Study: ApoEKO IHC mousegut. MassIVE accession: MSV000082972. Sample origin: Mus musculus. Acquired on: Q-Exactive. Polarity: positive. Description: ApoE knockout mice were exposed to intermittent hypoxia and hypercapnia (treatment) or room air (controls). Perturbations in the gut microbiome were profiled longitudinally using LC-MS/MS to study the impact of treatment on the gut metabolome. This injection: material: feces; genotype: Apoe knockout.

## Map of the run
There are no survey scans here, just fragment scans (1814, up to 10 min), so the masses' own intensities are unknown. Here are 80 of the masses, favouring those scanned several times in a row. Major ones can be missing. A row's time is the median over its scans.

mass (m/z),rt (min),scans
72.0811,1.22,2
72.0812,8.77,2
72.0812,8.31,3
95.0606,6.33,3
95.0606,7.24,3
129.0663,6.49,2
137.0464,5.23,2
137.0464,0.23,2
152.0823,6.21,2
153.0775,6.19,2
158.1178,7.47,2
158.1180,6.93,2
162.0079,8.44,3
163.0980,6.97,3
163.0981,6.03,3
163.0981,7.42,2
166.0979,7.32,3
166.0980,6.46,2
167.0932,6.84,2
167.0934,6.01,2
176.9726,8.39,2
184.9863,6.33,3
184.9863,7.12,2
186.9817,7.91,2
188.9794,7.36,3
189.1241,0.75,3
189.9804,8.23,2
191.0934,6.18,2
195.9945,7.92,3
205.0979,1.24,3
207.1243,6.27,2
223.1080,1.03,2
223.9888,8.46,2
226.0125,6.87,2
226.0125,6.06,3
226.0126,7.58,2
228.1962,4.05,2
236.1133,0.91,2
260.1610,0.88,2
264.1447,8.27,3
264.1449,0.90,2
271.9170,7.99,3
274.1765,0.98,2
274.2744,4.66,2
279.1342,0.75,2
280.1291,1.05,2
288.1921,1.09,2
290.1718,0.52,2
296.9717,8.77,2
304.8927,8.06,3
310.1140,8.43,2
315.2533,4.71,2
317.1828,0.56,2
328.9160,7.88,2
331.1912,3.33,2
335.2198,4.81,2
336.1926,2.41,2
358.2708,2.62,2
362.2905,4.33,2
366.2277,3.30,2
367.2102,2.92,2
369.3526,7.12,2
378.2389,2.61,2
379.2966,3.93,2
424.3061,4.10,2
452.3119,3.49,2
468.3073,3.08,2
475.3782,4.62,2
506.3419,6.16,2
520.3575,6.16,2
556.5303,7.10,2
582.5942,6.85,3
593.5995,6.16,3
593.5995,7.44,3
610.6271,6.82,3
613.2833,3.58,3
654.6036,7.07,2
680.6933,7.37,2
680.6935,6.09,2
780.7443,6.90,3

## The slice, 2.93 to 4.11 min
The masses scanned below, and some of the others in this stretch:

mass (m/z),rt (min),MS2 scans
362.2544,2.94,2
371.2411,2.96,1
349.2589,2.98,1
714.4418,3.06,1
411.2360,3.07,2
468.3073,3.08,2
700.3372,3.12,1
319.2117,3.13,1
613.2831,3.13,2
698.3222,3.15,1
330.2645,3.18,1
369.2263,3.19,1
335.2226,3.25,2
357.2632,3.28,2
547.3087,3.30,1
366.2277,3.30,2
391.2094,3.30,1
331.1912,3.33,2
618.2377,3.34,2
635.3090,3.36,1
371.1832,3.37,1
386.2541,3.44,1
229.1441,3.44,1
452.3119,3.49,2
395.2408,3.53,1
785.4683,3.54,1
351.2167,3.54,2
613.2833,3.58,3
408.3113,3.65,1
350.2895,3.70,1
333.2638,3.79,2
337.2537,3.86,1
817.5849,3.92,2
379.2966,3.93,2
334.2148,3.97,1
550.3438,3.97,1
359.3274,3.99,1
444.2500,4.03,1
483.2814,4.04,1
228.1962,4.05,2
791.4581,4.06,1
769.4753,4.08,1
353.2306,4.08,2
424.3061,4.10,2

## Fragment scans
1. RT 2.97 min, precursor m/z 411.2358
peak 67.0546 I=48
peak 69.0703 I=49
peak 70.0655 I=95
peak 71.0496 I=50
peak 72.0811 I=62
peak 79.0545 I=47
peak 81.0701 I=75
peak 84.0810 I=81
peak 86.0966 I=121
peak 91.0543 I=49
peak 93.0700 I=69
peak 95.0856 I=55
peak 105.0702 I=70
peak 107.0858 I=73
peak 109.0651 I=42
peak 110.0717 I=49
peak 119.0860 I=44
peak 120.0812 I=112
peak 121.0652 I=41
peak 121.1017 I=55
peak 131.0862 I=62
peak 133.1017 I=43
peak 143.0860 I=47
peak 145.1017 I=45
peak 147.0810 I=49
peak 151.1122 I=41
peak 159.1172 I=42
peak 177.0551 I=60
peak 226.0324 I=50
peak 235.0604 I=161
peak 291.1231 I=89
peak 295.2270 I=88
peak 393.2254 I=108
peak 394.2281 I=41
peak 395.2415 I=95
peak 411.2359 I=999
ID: Neutral losses: H2O to 393.2254. By mass alone: 120.0812 C8H10N+, 86.0966 C5H12N+, 84.0810 C5H10N+, 81.0701 C6H9+, 70.0655 C4H8N+.

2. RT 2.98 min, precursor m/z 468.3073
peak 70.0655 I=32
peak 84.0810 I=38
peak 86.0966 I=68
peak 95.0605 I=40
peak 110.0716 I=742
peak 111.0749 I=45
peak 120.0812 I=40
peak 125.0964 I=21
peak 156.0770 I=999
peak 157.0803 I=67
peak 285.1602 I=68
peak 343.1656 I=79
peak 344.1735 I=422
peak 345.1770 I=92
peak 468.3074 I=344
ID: Likely formula C24H41N3O6 ([M+H]+, ion C24H42N3O6+). A better scan would help confirm this. Confidence 0.79.

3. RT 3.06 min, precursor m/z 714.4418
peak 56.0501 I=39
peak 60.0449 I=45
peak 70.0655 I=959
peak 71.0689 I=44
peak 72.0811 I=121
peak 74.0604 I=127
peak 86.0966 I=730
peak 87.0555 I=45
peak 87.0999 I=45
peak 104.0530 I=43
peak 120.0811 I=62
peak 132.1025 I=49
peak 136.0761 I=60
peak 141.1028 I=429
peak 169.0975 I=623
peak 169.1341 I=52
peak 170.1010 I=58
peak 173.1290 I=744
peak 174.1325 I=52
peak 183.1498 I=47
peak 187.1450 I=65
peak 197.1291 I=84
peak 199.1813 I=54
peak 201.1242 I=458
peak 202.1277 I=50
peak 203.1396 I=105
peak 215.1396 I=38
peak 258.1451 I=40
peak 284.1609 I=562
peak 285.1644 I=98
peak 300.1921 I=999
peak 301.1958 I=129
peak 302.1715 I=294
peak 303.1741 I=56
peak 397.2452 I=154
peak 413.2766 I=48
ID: By mass alone: 173.1290 C8H17N2O2+, 169.0975 C8H13N2O2+, 141.1028 C7H13N2O+, 86.0966 C5H12N+, 70.0655 C4H8N+.

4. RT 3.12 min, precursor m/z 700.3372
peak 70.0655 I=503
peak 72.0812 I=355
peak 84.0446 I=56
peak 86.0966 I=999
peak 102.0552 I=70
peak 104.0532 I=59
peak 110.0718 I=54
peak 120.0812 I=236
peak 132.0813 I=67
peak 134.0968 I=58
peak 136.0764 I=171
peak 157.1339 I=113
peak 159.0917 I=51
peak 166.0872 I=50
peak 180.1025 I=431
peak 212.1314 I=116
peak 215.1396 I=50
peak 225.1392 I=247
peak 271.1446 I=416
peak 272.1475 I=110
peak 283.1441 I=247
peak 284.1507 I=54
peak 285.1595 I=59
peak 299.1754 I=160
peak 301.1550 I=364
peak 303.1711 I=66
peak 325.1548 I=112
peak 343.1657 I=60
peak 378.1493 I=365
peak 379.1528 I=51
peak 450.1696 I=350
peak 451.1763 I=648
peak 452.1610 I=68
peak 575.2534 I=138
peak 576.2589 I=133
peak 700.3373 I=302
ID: By mass alone: 136.0764 C8H10NO+, 120.0812 C8H10N+, 86.0966 C5H12N+, 72.0812 C4H10N+, 70.0655 C4H8N+.

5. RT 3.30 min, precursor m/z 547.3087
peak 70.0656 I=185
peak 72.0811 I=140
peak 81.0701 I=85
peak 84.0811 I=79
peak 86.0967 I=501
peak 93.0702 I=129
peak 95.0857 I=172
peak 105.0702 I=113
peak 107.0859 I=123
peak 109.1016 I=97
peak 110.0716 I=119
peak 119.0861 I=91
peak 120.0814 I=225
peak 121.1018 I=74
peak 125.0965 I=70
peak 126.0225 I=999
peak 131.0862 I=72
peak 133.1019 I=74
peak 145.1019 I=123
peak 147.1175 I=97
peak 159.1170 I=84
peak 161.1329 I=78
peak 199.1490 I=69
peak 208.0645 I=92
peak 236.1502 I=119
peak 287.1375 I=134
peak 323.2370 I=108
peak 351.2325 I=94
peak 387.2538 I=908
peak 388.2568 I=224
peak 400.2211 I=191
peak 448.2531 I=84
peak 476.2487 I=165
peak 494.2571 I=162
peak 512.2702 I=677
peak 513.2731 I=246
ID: By mass alone: 120.0814 C8H10N+, 95.0857 C7H11+, 86.0967 C5H12N+, 72.0811 C4H10N+, 70.0656 C4H8N+.

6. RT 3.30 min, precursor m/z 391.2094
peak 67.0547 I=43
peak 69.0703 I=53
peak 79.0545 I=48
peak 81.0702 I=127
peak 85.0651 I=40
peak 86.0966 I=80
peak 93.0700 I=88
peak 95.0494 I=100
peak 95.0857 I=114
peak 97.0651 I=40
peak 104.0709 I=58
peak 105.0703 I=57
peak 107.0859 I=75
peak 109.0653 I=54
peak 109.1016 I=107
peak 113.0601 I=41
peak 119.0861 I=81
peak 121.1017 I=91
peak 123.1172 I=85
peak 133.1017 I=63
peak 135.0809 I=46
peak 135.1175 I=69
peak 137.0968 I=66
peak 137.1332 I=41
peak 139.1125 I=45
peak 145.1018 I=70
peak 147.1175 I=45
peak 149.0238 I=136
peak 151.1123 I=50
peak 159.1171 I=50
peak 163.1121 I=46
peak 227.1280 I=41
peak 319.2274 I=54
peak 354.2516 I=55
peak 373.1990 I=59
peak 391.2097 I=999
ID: Neutral losses: H2O to 373.1990. By mass alone: 121.1017 C9H13+, 109.1016 C8H13+, 95.0857 C7H11+, 95.0494 C6H7O+, 81.0702 C6H9+.

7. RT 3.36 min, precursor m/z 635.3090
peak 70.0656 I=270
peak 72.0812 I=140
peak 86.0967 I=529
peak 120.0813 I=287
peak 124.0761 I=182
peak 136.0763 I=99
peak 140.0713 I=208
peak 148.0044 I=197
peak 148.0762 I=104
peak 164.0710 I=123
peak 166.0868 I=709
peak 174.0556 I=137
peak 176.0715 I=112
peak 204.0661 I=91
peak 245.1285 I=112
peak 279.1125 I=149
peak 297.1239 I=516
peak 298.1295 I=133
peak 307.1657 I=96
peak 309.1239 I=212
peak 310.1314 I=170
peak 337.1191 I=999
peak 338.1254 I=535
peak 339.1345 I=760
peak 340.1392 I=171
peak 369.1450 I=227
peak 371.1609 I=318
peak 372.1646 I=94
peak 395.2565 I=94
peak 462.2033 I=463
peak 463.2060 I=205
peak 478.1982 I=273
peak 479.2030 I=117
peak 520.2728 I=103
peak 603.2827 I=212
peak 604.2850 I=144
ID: Neutral losses: CH4O to 603.2827. Likely formula C34H42N4O8 ([M+H]+, ion C34H43N4O8+). Confidence 0.90. Class: Tetrapyrroles and derivatives.
Structure candidates for C34H42N4O8 [M+H]+, most likely first: 0.12 CCC1=C(C)C(Cc2[nH]c(C3c4[nH]c(CC5NC(=O)C(C)=C5CCO)c(C)c4C(=O)C3C(=O)OC)c(CCC(=O)O)c2C)NC1=O (in silico); 0.88 other

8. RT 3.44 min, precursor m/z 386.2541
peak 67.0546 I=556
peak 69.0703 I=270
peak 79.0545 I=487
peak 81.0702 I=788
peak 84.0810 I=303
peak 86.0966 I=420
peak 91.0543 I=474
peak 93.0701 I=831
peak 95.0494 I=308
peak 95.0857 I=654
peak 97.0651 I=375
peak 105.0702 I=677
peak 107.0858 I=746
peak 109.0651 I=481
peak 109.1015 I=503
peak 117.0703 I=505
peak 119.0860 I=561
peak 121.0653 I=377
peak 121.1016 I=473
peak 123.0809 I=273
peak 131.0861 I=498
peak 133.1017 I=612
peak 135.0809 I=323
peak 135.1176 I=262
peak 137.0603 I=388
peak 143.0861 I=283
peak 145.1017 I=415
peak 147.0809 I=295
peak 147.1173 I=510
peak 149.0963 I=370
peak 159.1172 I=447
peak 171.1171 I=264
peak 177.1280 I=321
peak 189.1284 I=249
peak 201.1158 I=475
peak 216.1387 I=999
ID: Composition C20H36NO6+; not identified further. Confidence 1.00.

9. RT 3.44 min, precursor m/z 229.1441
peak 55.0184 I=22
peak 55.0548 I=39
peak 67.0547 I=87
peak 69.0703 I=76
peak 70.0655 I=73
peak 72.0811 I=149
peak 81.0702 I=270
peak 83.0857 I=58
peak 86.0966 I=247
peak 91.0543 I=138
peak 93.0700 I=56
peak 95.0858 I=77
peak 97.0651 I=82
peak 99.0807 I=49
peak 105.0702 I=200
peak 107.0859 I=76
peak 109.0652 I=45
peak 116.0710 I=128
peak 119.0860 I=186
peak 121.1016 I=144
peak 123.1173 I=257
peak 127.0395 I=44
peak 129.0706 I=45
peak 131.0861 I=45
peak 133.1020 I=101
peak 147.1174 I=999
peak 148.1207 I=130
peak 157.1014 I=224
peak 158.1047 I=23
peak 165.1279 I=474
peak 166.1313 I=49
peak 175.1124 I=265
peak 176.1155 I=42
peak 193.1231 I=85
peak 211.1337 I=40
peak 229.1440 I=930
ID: Neutral losses: 3 H2O to 175.1124, CH2O2 + H2O to 165.1279. By mass alone: 165.1279 C11H17O+, 123.1173 C9H15+, 86.0966 C5H12N+, 81.0702 C6H9+, 72.0811 C4H10N+.

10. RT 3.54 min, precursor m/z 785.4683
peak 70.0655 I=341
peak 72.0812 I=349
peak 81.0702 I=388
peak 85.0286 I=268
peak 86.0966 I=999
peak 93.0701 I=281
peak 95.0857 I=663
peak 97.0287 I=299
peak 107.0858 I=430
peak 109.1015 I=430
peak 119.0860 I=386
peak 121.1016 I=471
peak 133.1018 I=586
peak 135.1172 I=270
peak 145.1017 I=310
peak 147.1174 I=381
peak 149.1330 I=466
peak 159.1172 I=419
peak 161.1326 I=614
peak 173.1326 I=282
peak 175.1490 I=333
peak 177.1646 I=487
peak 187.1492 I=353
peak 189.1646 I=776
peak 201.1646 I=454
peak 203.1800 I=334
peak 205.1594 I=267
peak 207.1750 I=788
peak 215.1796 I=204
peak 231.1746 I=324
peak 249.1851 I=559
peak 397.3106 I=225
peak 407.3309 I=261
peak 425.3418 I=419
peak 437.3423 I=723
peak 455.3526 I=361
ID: By mass alone: 161.1326 C12H17+, 133.1018 C10H13+, 121.1016 C9H13+, 95.0857 C7H11+, 86.0966 C5H12N+.

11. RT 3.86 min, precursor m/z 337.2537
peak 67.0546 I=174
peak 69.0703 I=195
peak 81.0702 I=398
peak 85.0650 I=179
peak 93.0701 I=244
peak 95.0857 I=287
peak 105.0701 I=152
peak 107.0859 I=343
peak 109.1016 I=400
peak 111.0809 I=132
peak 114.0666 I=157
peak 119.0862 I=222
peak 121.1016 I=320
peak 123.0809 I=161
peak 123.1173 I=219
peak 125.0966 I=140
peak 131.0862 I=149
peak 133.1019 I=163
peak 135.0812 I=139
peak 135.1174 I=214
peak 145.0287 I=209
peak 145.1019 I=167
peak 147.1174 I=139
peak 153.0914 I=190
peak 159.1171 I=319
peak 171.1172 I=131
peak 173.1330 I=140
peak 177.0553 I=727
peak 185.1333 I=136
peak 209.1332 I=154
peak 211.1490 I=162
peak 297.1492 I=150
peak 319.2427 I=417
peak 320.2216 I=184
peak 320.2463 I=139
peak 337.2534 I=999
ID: Neutral losses: H2O to 319.2427. Best ion formula, uncertain: C24H33O+. A better scan would help confirm this. Confidence 0.87.

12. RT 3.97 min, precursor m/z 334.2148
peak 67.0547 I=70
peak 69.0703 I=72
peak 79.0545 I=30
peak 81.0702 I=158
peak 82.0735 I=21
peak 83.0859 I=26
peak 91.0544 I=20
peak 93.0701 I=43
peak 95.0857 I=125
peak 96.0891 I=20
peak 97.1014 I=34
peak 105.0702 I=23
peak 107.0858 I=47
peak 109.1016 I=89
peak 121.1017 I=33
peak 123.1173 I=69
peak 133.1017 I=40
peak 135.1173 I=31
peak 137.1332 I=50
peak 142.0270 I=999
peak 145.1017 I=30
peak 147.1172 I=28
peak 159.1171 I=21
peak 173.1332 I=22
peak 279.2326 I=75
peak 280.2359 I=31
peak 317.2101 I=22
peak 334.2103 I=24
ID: By mass alone: 109.1016 C8H13+, 95.0857 C7H11+, 81.0702 C6H9+, 69.0703 C5H9+, 67.0547 C5H7+.

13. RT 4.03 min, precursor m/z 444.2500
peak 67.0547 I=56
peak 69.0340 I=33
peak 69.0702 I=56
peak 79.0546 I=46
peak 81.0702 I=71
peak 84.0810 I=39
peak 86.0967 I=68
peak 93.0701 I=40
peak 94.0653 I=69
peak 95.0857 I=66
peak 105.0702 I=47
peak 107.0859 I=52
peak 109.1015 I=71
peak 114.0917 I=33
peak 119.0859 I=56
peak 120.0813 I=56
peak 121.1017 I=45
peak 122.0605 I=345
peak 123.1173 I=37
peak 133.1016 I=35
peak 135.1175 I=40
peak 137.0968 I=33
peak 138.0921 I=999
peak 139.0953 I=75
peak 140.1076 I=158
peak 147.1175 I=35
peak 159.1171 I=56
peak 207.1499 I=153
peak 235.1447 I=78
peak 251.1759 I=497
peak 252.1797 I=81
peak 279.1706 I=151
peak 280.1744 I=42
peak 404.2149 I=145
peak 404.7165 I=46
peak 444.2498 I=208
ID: Ranked ion formulas (unconfirmed): C24H34N3O5+ 0.68. If right, neutral C24H33N3O5, [M+H]+. Under C24H34N3O5+: fragment formulas: 279.1706 C15H23N2O3+, 251.1759 C14H23N2O2+, 207.1499 C12H19N2O+, 140.1076 C8H14NO+, 138.0921 C8H12NO+, 122.0605 C7H8NO+.

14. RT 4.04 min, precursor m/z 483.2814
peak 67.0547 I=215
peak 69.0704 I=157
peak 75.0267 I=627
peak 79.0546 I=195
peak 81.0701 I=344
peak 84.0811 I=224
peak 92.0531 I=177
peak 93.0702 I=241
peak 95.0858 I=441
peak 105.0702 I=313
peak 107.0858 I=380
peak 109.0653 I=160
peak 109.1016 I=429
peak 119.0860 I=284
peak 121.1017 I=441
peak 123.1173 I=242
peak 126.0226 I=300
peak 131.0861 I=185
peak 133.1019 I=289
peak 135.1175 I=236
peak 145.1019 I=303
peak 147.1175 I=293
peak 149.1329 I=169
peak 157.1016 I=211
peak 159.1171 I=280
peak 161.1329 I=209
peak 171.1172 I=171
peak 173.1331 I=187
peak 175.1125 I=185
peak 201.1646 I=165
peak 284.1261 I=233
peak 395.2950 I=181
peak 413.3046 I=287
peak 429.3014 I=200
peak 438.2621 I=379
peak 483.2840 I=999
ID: Best ion formula, uncertain: C26H40N2NaO5+. This ion alone may not settle the call. Confidence 0.57.

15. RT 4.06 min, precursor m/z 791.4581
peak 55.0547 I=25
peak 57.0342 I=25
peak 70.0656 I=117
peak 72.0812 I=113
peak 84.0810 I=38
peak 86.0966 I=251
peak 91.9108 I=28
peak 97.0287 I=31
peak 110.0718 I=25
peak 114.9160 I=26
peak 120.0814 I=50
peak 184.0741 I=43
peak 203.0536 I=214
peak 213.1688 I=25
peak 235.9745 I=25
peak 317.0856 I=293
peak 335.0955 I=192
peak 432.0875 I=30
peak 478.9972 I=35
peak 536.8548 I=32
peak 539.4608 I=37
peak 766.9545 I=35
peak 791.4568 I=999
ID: By mass alone: 120.0814 C8H10N+, 86.0966 C5H12N+, 84.0810 C5H10N+, 72.0812 C4H10N+, 70.0656 C4H8N+.

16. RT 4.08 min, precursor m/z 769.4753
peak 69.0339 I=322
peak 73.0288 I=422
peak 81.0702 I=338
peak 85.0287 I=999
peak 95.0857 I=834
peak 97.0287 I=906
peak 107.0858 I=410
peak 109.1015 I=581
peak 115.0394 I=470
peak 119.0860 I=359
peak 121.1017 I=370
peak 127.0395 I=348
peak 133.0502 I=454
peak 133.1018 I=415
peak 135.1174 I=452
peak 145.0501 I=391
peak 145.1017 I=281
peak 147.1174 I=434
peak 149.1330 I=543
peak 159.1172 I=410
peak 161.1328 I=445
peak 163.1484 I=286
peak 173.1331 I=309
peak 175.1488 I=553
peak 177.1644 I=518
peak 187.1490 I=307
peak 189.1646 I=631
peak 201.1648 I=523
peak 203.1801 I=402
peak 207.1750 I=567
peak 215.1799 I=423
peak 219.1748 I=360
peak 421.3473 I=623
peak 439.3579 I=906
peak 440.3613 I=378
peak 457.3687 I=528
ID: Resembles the [M+H]+ spectrum of Cauloside C (CC1(C)CCC2(C(=O)O)CCC3(C)C(=CCC4C5(C)CCC(OC6OCC(O)C(O)C6OC6OC(CO)C(O)C(O)C6O)C(C)(CO)C5CCC43C)C2C1, m/z 767.4576); the precursor differs by +H2. 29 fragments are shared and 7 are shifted. So [M+H]+ of C41H68O13. The formula is firmer than the structure.

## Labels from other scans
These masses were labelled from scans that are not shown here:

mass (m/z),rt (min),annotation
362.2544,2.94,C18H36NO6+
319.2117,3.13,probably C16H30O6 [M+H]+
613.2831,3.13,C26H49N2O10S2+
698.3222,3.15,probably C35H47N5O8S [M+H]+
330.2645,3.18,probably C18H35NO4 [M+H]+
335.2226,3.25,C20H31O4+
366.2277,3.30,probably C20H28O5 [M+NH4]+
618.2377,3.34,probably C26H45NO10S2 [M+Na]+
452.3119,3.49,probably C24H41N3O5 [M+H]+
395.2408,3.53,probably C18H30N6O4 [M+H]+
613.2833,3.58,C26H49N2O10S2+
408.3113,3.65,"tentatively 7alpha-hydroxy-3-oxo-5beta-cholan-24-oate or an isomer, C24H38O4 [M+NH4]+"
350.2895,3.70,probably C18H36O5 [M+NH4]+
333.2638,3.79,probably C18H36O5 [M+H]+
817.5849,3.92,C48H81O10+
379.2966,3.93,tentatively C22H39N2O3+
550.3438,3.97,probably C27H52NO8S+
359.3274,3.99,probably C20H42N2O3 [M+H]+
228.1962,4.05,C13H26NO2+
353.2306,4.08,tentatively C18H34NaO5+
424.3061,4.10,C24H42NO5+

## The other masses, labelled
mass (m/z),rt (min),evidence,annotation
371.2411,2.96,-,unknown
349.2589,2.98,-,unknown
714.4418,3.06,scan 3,unknown
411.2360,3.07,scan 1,unknown
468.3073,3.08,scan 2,probably C24H41N3O6 [M+H]+
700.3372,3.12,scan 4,unknown
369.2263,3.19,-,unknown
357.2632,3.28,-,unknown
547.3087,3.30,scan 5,unknown
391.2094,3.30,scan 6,unknown
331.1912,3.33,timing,probably [M+H-H2O]+ of the molecule that gives 366.2277 (C20H28O5)
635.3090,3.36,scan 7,probably C34H42N4O8 [M+H]+
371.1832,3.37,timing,probably [M+Na]+ of the molecule that gives 366.2277 (C20H28O5)
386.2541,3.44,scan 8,C20H36NO6+
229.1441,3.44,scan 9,unknown
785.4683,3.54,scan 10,unknown
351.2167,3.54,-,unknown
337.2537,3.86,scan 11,tentatively C24H33O+
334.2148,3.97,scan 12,unknown
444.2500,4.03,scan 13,unknown
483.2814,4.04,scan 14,tentatively C26H40N2NaO5+
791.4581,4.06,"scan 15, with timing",probably [M+Na]+ of the molecule that gives 769.4753 (C41H68O13)
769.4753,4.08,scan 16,probably C41H68O13 [M+H]+

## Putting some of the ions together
- At 3.30 min, 3 masses probably come from one molecule, C20H28O5: 366.2277 [M+NH4]+, 371.1832 [M+Na]+ and 331.1912 [M+H-H2O]+.
- At 4.08 min, 2 masses probably come from one molecule, C41H68O13: 769.4753 [M+H]+ and 791.4581 [M+Na]+.